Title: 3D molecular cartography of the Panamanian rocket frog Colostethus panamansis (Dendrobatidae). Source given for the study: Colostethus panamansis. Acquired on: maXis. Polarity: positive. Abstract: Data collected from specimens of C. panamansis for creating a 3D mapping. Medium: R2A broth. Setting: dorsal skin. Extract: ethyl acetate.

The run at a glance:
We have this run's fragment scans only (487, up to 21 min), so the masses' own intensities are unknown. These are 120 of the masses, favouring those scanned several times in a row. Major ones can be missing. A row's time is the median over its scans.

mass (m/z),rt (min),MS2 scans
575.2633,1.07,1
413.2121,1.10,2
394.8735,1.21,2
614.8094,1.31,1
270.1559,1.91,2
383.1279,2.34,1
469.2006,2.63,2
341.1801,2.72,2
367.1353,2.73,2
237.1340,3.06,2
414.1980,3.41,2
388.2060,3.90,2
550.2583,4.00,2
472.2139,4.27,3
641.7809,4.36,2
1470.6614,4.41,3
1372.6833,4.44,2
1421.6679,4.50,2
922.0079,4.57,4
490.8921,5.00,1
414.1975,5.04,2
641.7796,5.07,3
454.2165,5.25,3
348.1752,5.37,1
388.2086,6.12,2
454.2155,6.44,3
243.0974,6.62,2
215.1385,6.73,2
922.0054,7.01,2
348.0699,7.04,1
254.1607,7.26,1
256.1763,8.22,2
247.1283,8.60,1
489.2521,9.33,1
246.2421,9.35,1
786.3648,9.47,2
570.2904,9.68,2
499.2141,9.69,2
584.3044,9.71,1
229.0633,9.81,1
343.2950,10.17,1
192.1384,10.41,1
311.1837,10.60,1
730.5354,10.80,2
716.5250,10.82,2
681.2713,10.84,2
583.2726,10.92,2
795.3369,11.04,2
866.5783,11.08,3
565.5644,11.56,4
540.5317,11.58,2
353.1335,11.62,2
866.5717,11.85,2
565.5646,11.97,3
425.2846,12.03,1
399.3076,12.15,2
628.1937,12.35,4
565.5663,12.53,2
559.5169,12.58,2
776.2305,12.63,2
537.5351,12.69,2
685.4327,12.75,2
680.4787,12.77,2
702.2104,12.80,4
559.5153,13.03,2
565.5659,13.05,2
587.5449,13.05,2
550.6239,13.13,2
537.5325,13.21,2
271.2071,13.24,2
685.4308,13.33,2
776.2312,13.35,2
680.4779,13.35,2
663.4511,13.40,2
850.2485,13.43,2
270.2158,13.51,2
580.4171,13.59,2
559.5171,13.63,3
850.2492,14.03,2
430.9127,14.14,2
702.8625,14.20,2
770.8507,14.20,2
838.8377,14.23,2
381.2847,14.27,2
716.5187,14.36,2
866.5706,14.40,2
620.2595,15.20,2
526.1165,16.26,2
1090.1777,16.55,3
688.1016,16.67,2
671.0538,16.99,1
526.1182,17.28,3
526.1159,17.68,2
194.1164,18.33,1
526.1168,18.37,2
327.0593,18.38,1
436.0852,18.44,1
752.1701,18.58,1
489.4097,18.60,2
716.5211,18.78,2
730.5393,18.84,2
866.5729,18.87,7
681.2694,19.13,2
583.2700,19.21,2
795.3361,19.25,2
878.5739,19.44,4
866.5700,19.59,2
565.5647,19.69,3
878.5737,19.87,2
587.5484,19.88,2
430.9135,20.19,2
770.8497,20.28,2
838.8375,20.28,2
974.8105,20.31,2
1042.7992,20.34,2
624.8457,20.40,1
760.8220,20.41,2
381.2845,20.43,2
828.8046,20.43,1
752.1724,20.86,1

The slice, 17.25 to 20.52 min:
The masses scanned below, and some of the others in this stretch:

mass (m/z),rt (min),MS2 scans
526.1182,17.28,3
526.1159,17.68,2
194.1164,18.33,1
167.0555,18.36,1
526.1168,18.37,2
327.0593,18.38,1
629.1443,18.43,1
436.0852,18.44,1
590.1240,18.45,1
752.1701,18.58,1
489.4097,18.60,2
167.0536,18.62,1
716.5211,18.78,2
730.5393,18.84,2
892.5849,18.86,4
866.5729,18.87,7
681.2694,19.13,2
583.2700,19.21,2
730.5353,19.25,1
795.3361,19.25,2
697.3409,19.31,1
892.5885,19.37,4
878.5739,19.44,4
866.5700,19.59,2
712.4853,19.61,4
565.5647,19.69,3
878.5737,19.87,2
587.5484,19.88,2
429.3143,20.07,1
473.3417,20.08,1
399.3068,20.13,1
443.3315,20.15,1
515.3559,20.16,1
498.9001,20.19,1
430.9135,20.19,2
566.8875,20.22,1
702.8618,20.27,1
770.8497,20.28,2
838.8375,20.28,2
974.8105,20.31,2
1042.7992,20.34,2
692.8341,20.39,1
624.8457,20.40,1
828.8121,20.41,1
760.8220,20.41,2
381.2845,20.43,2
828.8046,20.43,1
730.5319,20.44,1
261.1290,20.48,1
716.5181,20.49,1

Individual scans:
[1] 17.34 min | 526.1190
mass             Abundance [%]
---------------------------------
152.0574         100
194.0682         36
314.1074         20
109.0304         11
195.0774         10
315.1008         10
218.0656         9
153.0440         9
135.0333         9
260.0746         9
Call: C16H25N5O13P+; most likely C16H24N5O13P as [M+H]+. No structure assigned. (p = 0.78) Likely class: Purine nucleotides. A better scan would help confirm this.

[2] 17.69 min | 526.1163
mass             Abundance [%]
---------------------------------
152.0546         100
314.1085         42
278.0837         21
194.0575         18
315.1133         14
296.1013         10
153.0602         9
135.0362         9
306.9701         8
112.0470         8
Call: C16H25N5O13P+; most likely C16H24N5O13P as [M+H]+. No structure assigned. (p = 0.71). Likely class: Purine nucleotides. A better scan would help confirm this.
Fragment ions:
  152.0546 C4H10NO5+

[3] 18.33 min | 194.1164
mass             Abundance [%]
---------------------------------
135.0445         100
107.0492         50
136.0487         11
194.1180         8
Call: The ion is C11H16NO2+. (p = 0.92).
Fragment ions:
  194.1180 C11H16NO2+ (precursor)
  135.0445 C8H7O2+
  107.0492 C7H7O+

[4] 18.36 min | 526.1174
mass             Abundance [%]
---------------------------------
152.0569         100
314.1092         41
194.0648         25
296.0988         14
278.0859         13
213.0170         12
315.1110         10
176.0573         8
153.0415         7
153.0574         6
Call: C16H25N5O13P+; most likely C16H24N5O13P as [M+H]+. No structure assigned. (p = 0.81). Likely class: Purine nucleotides.
Fragment ions:
  194.0648 C6H12NO6+

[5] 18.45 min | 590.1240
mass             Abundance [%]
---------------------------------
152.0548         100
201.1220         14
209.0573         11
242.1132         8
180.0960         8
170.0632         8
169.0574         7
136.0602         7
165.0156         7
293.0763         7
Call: Best ion formula, uncertain: C19H25N7O13P+. (p = 0.58).
Possible structures for C19H24N7O13P [M+H]+ (probability):
  Nc1nc2c(ncn2C2OC(CO)C(OP(=O)(O)OCC3OC(n4ccc(=O)[nH]c4=O)C(O)C3O)C2O)c(=O)[nH]1, p=14%
  N=c1nc(O)c2ncn(C3OC(COP(=O)(O)OC4C(O)C(CO)OC4n4ccc(O)nc4=O)C(O)C3O)c2[nH]1, p=10%
  Nc1nc2c(ncn2C2OC(COP(=O)(O)OC3C(CO)OC(n4ccc(=O)[nH]c4=O)C3O)C(O)C2O)c(=O)[nH]1, p=7%
  none of these, p=69%

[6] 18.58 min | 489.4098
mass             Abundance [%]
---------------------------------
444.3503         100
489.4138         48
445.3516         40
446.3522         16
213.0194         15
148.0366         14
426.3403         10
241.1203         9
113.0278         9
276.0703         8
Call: Precursor loses C2H7N to 444.3503. Formula: undetermined. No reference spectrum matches.

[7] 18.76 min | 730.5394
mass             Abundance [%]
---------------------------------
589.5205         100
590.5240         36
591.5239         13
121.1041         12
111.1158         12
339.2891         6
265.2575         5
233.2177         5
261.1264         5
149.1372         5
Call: [M+H]+ of PE 35:2, C40H76NO8P (rule-based lipid annotation).
Fragment ions:
  589.5205 C38H69O4+
  339.2891 C21H39O3+
  111.1158 C8H15+

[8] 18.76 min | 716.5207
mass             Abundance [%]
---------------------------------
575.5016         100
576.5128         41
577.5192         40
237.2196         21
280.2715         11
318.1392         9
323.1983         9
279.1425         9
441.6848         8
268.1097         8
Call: Level 3: PE 34:2 | C39H74NO8P | [M+H]+.
Fragment ions:
  577.5192 C37H69O4+
  576.5128 C33H71NO4P+
  575.5016 C37H67O4+
  237.2196 C16H29O+

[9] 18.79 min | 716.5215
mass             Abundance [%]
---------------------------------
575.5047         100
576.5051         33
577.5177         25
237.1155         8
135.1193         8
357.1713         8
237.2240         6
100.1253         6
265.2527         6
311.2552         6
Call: Fragments are those of a phosphatidylethanolamine. Mass fits PE 34:2, C39H74NO8P, as [M+H]+.
Fragment ions:
  575.5047 C37H67O4+
  311.2552 C19H35O3+
  265.2527 C18H33O+
  237.2240 C16H29O+

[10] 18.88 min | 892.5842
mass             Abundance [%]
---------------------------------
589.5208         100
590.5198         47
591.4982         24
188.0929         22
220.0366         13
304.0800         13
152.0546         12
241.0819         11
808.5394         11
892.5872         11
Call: Best ion formula, uncertain: C46H87NO13P+. A better scan would help confirm this. (p = 0.59).
Fragment ions:
  892.5872 C46H87NO13P+ (precursor)
  591.4982 C37H67O5+
  589.5208 C38H69O4+
  241.0819 C8H18O6P+
  220.0366 C7H11NO5P+
  188.0929 C8H14NO4+
  152.0546 C4H10NO5+

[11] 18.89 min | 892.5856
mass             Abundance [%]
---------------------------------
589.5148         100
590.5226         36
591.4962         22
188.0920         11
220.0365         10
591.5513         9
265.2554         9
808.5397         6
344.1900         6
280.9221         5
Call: Best ion formula, uncertain: C46H87NO13P+. A better scan would help confirm this. (p = 0.64).
Fragment ions:
  591.5513 C35H76O4P+
  590.5226 C34H73NO4P+
  344.1900 C13H30NO9+
  265.2554 C18H33O+
  220.0365 C7H11NO5P+
  188.0920 C8H14NO4+

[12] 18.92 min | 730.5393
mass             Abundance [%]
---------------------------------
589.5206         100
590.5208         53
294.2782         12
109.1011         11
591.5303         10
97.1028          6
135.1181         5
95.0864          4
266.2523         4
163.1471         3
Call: Lipid: PE 35:2 (C40H76NO8P, [M+H]+). Only the total of carbons and double bonds is known.
Fragment ions:
  589.5206 C38H69O4+
  294.2782 C19H36NO+
  135.1181 C10H15+
  109.1011 C8H13+
  97.1028 C7H13+
  95.0864 C7H11+

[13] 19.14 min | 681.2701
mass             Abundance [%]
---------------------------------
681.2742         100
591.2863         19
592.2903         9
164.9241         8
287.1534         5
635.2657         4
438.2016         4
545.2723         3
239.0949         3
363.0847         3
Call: Precursor loses CH2O2 to 635.2657. Formula: undetermined. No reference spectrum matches.

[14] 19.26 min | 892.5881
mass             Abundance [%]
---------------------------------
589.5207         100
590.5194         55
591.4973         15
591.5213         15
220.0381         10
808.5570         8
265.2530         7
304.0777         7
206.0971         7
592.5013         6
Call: Best ion formula, uncertain: C46H87NO13P+. (p = 0.69).
Fragment ions:
  591.4973 C37H67O5+
  589.5207 C38H69O4+
  265.2530 C18H33O+
  206.0971 C15H12N+

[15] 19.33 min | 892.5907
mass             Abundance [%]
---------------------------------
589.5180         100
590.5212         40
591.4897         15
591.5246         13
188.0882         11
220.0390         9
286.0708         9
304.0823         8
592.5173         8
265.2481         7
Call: Best ion formula, uncertain: C46H87NO13P+. (p = 0.69).
Fragment ions:
  589.5180 C38H69O4+

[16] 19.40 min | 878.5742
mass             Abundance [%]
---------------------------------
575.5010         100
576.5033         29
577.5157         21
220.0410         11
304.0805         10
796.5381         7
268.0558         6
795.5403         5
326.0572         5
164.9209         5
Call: C45H85NO13P+; most likely C45H84NO13P as [M+H]+. No structure assigned. (p = 0.94). Likely class: Glycerophospholipids.
Fragment ions:
  796.5381 C40H79NO12P+
  795.5403 C41H80O12P+
  268.0558 C8H15NO7P+

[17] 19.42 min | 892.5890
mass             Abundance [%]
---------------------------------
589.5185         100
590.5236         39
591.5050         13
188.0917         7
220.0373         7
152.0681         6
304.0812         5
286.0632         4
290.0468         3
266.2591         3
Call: Best ion formula, uncertain: C46H87NO13P+. (p = 0.69).
Fragment ions:
  589.5185 C38H69O4+
  188.0917 C8H14NO4+

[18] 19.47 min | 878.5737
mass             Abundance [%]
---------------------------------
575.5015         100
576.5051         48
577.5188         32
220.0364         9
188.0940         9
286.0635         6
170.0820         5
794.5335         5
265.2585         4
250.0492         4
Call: The ion is C45H85NO13P+. (p = 1.00). Likely class: Glycerophospholipids.
Fragment ions:
  577.5188 C37H69O4+
  220.0364 C7H11NO5P+
  188.0940 C8H14NO4+
  170.0820 C8H12NO3+

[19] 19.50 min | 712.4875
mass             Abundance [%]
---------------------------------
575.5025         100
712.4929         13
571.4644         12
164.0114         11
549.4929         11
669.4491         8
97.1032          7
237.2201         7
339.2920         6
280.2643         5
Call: Probably PE 34:4, C39H70NO8P, as [M+H]+. (p = 0.75).
Fragment ions:
  712.4929 C39H71NO8P+ (precursor)
  669.4491 C37H66O8P+
  575.5025 C37H67O4+
  549.4929 C35H65O4+
  280.2643 C18H34NO+
  237.2201 C16H29O+

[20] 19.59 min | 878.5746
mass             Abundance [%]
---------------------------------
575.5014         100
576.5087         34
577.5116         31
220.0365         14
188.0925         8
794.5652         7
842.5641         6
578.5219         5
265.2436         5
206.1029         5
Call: C45H85NO13P+; most likely C45H84NO13P as [M+H]+. No structure assigned. (p = 0.94). Likely class: Glycerophospholipids.
Fragment ions:
  578.5219 C33H73NO4P+
  576.5087 C33H71NO4P+
  220.0365 C7H11NO5P+
  206.1029 C8H16NO5+
  188.0925 C8H14NO4+

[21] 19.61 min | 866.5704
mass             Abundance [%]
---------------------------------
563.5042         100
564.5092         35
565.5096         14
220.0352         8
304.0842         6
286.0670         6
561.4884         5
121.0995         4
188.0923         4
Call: Best ion formula, uncertain: C44H85NO13P+. (p = 0.66).
Fragment ions:
  563.5042 C36H67O4+
  561.4884 C36H65O4+
  220.0352 C7H11NO5P+

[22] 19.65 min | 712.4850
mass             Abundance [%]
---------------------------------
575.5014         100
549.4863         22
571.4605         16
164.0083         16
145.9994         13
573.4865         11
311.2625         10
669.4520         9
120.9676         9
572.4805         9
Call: Tentatively the lipid PE 34:4 (C39H70NO8P, [M+H]+). A better scan would help confirm this. (p = 0.67).
Fragment ions:
  669.4520 C37H66O8P+
  573.4865 C37H65O4+
  572.4805 C33H67NO4P+
  549.4863 C35H65O4+
  145.9994 C4H5NO3P+
  120.9676 C2H2O4P+

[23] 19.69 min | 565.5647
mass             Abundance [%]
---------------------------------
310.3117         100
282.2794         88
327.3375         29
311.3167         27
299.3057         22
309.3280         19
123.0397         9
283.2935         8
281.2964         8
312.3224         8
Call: [M+H]+ of C36H72N2O2; a weak lead is N-[2-(hexadecanoylamino)ethyl]octadecanamide, CCCCCCCCCCCCCCCCCC(=O)NCCNC(=O)CCCCCCCCCCCCCCC or something close to it. (p = 0.52). Likely class: Fatty Acyls.
Fragment ions:
  327.3375 C20H43N2O+
  310.3117 C20H40NO+
  309.3280 C20H41N2+
  299.3057 C18H39N2O+
  282.2794 C18H36NO+
  281.2964 C18H37N2+
Possible structures for C36H72N2O2 [M+H]+ (probability):
  N-[2-(hexadecanoylamino)ethyl]octadecanamide, CCCCCCCCCCCCCCCCCC(=O)NCCNC(=O)CCCCCCCCCCCCCCC, p=43%
  none of these, p=57%

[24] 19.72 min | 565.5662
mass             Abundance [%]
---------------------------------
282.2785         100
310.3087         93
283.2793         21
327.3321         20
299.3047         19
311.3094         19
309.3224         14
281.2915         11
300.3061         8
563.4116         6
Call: [M+H]+ of C36H72N2O2; probably N-[2-(hexadecanoylamino)ethyl]octadecanamide, CCCCCCCCCCCCCCCCCC(=O)NCCNC(=O)CCCCCCCCCCCCCCC or a near isomer. (p = 0.73). Likely class: Fatty Acyls. A better scan would help confirm this.
Fragment ions:
  310.3087 C20H40NO+
  299.3047 C18H39N2O+
  282.2785 C18H36NO+

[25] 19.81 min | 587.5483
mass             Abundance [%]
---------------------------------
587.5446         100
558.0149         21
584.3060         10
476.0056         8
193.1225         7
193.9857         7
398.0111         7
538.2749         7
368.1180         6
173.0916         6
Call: The ion is C36H72N2NaO2+. This ion alone may not settle the call.

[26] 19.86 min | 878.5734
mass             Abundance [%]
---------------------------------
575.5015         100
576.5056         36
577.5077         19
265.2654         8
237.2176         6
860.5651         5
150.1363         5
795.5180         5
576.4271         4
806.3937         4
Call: Best ion formula, uncertain: C45H85NO13P+. (p = 0.76).
Fragment ions:
  860.5651 C45H83NO12P+
  576.4271 C34H58NO6+

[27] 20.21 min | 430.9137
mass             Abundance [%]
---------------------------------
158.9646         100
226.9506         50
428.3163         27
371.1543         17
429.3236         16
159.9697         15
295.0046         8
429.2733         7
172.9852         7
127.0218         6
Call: Reads as salt cluster ion. A better scan would help confirm this. (p = 0.71)

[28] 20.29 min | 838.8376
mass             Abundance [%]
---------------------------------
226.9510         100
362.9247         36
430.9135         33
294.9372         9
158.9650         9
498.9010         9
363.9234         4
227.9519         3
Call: Reads as salt cluster ion. (p = 0.76)

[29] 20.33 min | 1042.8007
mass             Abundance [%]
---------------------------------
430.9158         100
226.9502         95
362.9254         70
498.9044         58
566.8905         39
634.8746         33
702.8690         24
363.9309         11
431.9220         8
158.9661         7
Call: Reads as salt cluster ion. (p = 0.95)

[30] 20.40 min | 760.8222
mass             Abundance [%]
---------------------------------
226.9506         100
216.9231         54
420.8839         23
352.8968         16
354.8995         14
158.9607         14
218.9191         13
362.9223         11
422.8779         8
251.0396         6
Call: Reads as salt cluster ion (C10H10O20ClNa12+). (p = 0.61)

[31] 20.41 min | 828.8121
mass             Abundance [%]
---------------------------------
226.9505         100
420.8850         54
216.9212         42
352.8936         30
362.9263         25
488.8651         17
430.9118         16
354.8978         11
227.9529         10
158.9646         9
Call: Reads as salt cluster ion (C11H11O22ClNa13+). (p = 0.58)

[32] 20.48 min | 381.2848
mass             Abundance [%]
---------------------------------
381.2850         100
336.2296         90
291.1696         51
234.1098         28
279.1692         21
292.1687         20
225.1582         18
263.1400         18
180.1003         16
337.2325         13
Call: C20H37N4O3+; most likely C20H36N4O3 as [M+H]+. No structure assigned. (p = 0.80).
Fragment ions:
  381.2850 C20H37N4O3+ (precursor)
  336.2296 C18H30N3O3+
  279.1692 C15H23N2O3+
  225.1582 C12H21N2O2+

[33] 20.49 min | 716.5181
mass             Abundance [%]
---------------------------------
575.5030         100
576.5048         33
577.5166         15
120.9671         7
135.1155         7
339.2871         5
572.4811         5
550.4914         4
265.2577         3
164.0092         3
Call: The ion is C39H75NO8P+. (p = 1.00). Likely class: Glycerophospholipids.
Fragment ions:
  575.5030 C37H67O4+
  572.4811 C33H67NO4P+
  339.2871 C21H39O3+
  135.1155 C10H15+
  120.9671 C2H2O4P+

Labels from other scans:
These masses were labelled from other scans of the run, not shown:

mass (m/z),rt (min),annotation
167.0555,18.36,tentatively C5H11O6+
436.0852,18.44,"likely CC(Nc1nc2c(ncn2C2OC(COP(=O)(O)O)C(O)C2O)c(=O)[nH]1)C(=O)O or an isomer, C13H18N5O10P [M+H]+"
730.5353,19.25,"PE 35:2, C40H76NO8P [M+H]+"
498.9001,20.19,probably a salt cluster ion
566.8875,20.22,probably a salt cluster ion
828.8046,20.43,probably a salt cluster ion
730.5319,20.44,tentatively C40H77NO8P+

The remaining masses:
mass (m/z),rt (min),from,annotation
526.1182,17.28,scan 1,probably C16H24N5O13P [M+H]+
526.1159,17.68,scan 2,probably C16H24N5O13P [M+H]+
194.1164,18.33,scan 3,C11H16NO2+
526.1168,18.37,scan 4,probably C16H24N5O13P [M+H]+
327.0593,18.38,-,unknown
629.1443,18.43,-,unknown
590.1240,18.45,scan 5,tentatively C19H25N7O13P+
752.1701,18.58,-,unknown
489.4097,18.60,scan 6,unknown
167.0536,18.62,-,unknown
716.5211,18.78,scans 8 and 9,"PE 34:2, C39H74NO8P [M+H]+"
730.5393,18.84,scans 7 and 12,"PE 35:2, C40H76NO8P [M+H]+"
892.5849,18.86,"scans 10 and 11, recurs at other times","tentatively C46H87NO13P+ (perhaps background, or a peak's tail)"
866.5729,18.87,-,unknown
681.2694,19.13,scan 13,unknown
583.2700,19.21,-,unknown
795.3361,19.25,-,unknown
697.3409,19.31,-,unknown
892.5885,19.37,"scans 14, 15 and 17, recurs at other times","tentatively C46H87NO13P+ (perhaps background, or a peak's tail)"
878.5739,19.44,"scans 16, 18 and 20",probably C45H84NO13P [M+H]+
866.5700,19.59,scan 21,tentatively C44H85NO13P+
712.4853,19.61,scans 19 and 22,"likely PE 34:4, C39H70NO8P [M+H]+"
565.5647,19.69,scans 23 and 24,"likely N-[2-(hexadecanoylamino)ethyl]octadecanamide or an isomer, C36H72N2O2 [M+H]+, usually a lab contaminant"
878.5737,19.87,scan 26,tentatively C45H85NO13P+
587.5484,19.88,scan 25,probably C36H72N2NaO2+
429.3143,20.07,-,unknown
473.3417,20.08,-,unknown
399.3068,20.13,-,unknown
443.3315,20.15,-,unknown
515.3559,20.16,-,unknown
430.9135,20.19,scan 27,probably a salt cluster ion
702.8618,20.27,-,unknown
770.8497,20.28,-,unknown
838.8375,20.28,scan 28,probably a salt cluster ion
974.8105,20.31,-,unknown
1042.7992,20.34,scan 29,probably a salt cluster ion
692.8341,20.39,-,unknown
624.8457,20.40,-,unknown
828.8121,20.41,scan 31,probably a salt cluster ion
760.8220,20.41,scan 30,probably a salt cluster ion
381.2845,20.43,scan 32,probably C20H36N4O3 [M+H]+
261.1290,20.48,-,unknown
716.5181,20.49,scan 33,C39H75NO8P+